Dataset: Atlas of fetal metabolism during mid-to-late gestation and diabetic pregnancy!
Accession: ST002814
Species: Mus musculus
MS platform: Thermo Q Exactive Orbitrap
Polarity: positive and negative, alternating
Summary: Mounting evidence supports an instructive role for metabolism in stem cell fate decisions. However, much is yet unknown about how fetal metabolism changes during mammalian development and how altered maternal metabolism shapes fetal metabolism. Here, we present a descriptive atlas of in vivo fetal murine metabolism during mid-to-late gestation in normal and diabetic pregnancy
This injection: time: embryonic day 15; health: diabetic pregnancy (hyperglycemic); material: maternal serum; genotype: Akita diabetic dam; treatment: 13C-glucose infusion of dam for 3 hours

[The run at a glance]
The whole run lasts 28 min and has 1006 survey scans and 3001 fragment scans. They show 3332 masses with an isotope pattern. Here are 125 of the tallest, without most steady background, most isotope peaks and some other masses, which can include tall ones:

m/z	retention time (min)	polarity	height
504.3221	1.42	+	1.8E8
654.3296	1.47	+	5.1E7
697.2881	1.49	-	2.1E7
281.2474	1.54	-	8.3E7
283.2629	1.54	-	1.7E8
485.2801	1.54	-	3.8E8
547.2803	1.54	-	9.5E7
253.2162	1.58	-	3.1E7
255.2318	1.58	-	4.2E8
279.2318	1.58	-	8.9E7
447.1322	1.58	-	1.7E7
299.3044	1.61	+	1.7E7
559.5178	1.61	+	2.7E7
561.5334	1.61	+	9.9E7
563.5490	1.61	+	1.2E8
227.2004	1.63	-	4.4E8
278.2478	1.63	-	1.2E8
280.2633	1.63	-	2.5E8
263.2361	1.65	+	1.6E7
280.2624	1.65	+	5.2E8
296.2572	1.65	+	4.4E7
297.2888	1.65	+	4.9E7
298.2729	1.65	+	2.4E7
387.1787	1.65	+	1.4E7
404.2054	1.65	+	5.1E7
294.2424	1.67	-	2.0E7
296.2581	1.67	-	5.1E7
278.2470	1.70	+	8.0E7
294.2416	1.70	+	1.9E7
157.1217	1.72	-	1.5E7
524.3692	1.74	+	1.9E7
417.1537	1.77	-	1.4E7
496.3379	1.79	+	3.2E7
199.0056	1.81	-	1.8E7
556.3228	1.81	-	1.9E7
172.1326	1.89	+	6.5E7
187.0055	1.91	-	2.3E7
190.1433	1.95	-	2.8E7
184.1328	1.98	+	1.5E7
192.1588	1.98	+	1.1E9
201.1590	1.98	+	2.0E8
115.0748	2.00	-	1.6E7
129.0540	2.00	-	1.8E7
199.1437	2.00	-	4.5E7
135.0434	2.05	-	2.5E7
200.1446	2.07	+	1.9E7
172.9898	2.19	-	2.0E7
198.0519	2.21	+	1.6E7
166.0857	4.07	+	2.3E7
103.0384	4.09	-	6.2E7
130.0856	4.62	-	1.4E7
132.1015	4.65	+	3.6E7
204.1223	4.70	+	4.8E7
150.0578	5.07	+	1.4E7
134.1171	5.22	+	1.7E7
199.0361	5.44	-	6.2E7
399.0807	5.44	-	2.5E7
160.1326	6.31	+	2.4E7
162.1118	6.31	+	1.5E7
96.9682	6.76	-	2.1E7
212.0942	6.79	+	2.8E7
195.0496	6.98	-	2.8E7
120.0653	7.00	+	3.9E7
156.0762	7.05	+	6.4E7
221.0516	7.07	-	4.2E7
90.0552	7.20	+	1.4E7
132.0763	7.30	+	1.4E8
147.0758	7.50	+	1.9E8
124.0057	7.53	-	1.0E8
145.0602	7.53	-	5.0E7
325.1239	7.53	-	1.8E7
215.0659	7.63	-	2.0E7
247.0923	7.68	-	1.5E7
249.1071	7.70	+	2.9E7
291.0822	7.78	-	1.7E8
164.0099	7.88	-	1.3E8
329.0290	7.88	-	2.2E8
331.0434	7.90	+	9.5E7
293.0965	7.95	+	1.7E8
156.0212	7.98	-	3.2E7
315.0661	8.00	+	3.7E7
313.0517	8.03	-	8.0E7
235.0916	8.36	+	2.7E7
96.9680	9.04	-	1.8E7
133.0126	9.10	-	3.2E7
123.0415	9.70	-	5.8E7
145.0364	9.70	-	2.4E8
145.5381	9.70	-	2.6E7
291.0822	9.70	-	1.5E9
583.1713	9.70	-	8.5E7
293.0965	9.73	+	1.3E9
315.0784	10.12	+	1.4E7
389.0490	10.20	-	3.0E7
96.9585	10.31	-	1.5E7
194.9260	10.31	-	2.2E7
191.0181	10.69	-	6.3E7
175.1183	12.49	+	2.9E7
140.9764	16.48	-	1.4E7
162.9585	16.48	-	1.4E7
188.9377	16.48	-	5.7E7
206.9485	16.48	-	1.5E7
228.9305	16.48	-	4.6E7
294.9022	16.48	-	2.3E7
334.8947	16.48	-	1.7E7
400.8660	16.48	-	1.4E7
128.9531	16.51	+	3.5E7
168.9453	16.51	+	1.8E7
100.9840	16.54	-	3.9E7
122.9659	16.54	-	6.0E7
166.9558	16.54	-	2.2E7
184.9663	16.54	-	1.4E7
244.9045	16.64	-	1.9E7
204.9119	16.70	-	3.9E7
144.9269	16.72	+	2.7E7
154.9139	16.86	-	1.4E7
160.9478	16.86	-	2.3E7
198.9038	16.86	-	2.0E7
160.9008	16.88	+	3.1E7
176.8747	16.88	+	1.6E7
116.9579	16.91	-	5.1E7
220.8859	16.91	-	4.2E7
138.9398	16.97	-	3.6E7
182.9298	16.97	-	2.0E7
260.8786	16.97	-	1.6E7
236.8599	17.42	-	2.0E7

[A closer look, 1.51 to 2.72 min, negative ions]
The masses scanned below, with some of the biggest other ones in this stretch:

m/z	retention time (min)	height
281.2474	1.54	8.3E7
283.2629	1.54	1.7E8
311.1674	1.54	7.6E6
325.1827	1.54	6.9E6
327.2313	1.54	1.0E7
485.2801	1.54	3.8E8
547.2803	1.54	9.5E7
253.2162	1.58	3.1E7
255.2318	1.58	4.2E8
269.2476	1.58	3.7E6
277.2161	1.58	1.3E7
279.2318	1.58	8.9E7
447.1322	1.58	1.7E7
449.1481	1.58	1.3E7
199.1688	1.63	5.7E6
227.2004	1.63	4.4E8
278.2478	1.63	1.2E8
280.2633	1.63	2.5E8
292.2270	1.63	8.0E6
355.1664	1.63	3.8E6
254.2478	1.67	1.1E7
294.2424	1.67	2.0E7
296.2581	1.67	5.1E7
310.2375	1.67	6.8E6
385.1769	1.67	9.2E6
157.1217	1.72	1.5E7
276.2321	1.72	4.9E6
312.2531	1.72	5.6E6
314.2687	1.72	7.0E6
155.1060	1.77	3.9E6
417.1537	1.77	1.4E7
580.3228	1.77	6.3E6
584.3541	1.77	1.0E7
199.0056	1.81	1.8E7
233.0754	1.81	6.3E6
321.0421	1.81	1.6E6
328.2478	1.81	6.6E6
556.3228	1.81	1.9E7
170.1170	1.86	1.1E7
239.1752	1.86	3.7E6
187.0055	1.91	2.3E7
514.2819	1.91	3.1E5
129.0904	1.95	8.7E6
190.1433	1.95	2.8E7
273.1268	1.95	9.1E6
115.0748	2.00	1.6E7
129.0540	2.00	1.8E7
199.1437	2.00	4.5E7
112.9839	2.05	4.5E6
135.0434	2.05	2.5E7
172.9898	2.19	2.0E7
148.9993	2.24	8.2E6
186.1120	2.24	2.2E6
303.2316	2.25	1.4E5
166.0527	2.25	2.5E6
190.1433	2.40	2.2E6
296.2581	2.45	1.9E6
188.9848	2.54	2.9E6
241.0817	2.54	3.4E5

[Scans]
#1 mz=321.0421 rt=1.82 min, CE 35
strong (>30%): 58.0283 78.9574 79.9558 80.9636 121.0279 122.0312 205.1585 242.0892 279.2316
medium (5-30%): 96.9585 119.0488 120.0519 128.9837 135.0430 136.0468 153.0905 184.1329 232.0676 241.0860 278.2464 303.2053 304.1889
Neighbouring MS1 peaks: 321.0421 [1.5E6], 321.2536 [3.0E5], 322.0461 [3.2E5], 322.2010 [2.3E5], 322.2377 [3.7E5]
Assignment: Assigned product ions: 241.0860 C15H13O3-, 128.9837 C4HO5-. Likely formula C15H14O6S ([M-H]-, ion C15H13O6S-). Much of the strong signal is not assigned to this ion.

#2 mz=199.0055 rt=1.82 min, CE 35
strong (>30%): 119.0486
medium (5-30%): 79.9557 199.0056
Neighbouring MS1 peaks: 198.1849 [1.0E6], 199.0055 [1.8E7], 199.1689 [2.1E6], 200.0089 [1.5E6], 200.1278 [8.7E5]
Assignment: Composition C8H7O4S-; not identified further. This scan alone may not settle the call. Much of the strong signal is not assigned to this ion.

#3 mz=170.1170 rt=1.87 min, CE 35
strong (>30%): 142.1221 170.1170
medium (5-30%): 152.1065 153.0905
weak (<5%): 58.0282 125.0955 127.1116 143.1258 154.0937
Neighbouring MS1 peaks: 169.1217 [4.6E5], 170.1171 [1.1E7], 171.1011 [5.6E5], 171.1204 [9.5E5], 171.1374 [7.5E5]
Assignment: Best ion formula, uncertain: C9H16NO2-. May be an in-source fragment.

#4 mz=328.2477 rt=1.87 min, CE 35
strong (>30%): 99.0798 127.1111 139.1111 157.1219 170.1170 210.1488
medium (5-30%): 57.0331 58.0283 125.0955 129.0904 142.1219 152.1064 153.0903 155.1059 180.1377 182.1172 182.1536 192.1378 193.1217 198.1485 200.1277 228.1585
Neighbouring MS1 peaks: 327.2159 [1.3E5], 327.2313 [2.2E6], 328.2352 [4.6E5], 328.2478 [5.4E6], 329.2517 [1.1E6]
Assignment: Composition C18H34NO4-; not identified further.

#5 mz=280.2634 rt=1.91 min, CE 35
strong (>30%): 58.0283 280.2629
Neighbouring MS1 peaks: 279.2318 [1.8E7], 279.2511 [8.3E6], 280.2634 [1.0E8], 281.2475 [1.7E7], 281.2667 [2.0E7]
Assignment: Best ion formula, uncertain: C18H34NO-.

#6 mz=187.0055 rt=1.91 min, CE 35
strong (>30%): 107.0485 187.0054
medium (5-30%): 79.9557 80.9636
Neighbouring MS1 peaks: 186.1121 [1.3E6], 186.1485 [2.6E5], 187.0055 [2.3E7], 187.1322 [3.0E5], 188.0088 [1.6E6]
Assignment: Best ion formula, uncertain: C7H7O4S-. The call may need more than this one scan. Much of the strong signal is not assigned to this ion.

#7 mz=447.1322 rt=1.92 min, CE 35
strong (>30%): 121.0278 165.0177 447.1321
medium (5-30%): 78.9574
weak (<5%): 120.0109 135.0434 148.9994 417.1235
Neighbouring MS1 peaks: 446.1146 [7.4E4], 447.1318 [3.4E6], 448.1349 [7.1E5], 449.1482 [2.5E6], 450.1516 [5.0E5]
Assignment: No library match. Tentative formulas, best first: C20H23N4O6S-, score 0.34.

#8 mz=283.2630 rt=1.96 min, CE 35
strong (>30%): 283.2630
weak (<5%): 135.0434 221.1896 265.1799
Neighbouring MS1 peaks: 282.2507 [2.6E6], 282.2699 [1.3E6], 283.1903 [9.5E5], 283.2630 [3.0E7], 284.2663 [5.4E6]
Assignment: Composition C18H35O2-; not identified further.

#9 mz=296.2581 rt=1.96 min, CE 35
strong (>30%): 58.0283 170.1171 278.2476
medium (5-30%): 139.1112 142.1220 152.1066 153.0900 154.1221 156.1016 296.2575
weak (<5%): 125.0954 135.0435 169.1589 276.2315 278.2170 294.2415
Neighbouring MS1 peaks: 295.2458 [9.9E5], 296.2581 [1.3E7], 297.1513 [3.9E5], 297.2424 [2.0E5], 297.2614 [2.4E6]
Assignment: Assigned product ions: 278.2476 C18H32NO-, 169.1589 C11H21O-. Composition C18H34NO2-; not identified further. Much of the strong signal is not assigned to this ion.

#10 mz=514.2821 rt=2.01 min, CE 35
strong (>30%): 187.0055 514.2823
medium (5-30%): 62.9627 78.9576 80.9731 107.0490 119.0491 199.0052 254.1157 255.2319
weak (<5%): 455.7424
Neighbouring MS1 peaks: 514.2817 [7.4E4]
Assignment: Best ion formula, uncertain: C26H44NO7S-. This scan alone may not settle the call.

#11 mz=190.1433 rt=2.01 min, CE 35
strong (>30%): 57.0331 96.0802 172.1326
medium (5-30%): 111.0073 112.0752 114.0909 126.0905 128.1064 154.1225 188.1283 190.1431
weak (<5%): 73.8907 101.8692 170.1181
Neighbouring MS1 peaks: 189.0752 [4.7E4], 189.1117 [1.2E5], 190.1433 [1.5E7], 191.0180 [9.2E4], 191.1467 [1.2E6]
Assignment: Composition C9H20NO3-; not identified further.

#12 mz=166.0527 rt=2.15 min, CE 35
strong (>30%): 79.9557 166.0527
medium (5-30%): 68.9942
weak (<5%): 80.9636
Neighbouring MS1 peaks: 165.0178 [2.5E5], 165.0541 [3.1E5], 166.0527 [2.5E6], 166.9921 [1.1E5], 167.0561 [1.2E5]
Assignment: Reads as inorganic or metal-containing ion. This scan alone may not settle the call. Confidence 0.78.

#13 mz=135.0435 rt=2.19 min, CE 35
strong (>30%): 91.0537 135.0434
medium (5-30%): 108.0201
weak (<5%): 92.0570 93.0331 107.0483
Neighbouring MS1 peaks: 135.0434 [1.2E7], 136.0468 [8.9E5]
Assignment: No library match. Formula: undetermined. Neutral losses: CO2 to 91.0537. Small ions: 108.0201 C4H2N3O-.

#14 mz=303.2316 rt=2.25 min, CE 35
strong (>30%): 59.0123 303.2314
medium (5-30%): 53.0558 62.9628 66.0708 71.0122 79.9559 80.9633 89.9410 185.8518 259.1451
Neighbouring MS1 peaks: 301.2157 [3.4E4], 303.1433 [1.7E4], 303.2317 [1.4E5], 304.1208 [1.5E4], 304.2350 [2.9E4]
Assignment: Best ion formula, uncertain: C20H31O2-. Much of the strong signal is not assigned to this ion.

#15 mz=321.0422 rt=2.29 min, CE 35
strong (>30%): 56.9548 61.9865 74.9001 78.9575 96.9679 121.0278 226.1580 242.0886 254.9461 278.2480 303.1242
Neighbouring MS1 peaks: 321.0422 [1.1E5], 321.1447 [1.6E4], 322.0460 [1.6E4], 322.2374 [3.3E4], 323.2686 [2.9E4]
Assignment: Best ion formula, uncertain: C15H13O6S-. This scan alone may not settle the call. Much of the strong signal is not assigned to this ion.

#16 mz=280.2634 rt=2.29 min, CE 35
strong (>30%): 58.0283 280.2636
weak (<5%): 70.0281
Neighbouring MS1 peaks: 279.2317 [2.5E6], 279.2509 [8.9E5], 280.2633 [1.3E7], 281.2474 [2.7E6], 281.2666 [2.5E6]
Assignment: Composition C18H34NO-; not identified further.

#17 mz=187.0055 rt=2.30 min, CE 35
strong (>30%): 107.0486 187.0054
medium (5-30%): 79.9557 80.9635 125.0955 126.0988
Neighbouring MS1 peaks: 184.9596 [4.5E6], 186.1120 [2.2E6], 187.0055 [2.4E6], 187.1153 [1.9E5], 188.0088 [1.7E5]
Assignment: Best ion formula, uncertain: C7H7O4S-. The call may need more than this one scan. Much of the strong signal is not assigned to this ion.

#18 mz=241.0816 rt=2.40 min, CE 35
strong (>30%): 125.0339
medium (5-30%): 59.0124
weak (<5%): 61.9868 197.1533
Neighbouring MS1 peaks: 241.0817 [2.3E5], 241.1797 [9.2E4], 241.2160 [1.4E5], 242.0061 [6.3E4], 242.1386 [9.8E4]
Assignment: Likely Thymidine, Cc1cn(C2CC(O)C(CO)O2)c(=O)[nH]c1=O (C10H14N2O5, [M-H]-). The spectrum may be mixed.

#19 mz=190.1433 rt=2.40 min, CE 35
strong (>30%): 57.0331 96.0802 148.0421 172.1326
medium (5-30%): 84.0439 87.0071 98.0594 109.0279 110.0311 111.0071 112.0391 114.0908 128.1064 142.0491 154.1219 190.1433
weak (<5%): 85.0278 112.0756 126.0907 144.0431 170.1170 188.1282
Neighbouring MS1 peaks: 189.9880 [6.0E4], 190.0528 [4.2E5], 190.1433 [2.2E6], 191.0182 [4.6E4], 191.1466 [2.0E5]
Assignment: Composition C9H20NO3-; not identified further. This scan alone may not settle the call. Much of the strong signal is not assigned to this ion.

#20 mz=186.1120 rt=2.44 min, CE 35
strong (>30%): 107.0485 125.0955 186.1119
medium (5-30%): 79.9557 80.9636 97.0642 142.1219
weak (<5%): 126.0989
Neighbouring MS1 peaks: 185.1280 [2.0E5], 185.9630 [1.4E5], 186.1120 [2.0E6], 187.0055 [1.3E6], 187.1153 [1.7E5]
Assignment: Likely formula C9H17NO3 ([M-H]-, ion C9H16NO3-). Much of the strong signal is not assigned to this ion.

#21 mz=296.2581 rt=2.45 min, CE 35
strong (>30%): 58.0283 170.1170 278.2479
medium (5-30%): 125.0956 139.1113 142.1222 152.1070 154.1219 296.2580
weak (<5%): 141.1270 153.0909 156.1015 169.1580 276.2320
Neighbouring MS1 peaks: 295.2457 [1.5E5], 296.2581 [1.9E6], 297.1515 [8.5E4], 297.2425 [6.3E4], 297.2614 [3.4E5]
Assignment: Peaks explained: 278.2479 C18H32NO-, 152.1070 C9H14NO-. Composition C18H34NO2-; not identified further. Much of the strong signal is not assigned to this ion.

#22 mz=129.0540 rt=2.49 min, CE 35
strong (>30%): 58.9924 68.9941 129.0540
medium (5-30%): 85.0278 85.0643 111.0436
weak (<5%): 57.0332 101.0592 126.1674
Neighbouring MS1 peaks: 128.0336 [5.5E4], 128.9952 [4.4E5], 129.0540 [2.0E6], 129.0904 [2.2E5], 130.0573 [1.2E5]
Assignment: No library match. Formula: undetermined. Neutral losses: H2O to 111.0436, CO2 to 85.0643.

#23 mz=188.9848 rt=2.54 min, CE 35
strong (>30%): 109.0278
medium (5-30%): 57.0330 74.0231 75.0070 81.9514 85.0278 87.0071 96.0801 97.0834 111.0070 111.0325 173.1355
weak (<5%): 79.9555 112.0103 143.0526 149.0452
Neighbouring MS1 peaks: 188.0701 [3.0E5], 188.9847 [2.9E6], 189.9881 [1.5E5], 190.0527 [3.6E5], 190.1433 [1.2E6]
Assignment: Composition C6H5O5S-; not identified further. This scan alone may not settle the call. Much of the strong signal is not assigned to this ion.

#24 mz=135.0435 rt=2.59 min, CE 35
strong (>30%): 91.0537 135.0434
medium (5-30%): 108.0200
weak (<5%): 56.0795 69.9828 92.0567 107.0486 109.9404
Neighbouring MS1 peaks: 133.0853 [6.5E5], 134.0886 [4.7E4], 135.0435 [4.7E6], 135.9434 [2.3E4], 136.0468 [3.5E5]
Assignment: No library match. Formula: undetermined. Neutral losses: CO2 to 91.0537. Small ions: 108.0200 C4H2N3O-.

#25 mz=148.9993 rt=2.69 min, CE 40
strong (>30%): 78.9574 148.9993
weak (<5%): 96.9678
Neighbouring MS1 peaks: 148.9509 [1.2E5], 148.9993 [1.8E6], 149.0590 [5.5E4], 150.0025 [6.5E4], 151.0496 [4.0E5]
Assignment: Best ion formula, uncertain: C4H6O4P-.

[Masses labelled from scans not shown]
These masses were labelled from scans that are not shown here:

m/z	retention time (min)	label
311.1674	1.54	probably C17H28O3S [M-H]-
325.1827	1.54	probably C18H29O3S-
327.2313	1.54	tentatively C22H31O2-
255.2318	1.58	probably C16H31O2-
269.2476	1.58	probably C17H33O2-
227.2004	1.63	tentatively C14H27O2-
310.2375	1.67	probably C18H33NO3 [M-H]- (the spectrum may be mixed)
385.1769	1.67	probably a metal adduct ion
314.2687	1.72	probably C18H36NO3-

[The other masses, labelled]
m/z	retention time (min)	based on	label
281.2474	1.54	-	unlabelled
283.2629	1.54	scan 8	probably C18H35O2-
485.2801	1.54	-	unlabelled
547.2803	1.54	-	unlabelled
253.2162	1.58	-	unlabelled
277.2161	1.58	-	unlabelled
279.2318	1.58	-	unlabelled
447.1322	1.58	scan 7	unlabelled
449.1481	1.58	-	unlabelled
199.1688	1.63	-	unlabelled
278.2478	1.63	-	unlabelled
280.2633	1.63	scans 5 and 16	tentatively C18H34NO-
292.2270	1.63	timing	probably [M-H-H2O]- of the molecule that gives 310.2375 (C18H33NO3)
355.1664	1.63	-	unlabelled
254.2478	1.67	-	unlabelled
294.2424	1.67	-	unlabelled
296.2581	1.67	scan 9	probably C18H34NO2- (the spectrum may be mixed)
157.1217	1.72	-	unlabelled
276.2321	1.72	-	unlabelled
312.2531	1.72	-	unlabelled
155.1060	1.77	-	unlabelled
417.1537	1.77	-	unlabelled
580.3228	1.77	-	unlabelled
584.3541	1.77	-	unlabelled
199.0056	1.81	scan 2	probably C8H7O4S- (the spectrum may be mixed)
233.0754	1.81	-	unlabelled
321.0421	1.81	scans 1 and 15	probably C15H14O6S [M-H]- (the spectrum may be mixed)
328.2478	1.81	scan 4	probably C18H34NO4-
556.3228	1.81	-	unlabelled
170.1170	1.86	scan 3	tentatively C9H16NO2-
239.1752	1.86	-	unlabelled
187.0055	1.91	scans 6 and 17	tentatively C7H7O4S- (the spectrum may be mixed)
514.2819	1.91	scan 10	tentatively C26H44NO7S-
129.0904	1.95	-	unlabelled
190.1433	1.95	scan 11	probably C9H20NO3-
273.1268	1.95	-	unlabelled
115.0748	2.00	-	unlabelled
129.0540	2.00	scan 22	unlabelled
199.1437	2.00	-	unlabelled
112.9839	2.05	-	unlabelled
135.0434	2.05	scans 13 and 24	unlabelled
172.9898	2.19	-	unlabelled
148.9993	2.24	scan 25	tentatively C4H6O4P-
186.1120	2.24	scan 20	probably C9H17NO3 [M-H]- (the spectrum may be mixed)
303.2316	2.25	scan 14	tentatively C20H31O2- (the spectrum may be mixed)
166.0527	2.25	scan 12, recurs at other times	probably an inorganic or metal-containing ion (perhaps background, or a peak's tail)
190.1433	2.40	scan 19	probably C9H20NO3- (the spectrum may be mixed)
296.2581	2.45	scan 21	probably C18H34NO2- (the spectrum may be mixed)
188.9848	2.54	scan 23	probably C6H5O5S- (the spectrum may be mixed)
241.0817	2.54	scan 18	likely Thymidine, C10H14N2O5 [M-H]- (the spectrum may be mixed)

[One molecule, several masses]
- At 1.67 min, 2 masses probably come from one molecule, C18H33NO3: 310.2375 [M-H]- and 292.2270 [M-H-H2O]-.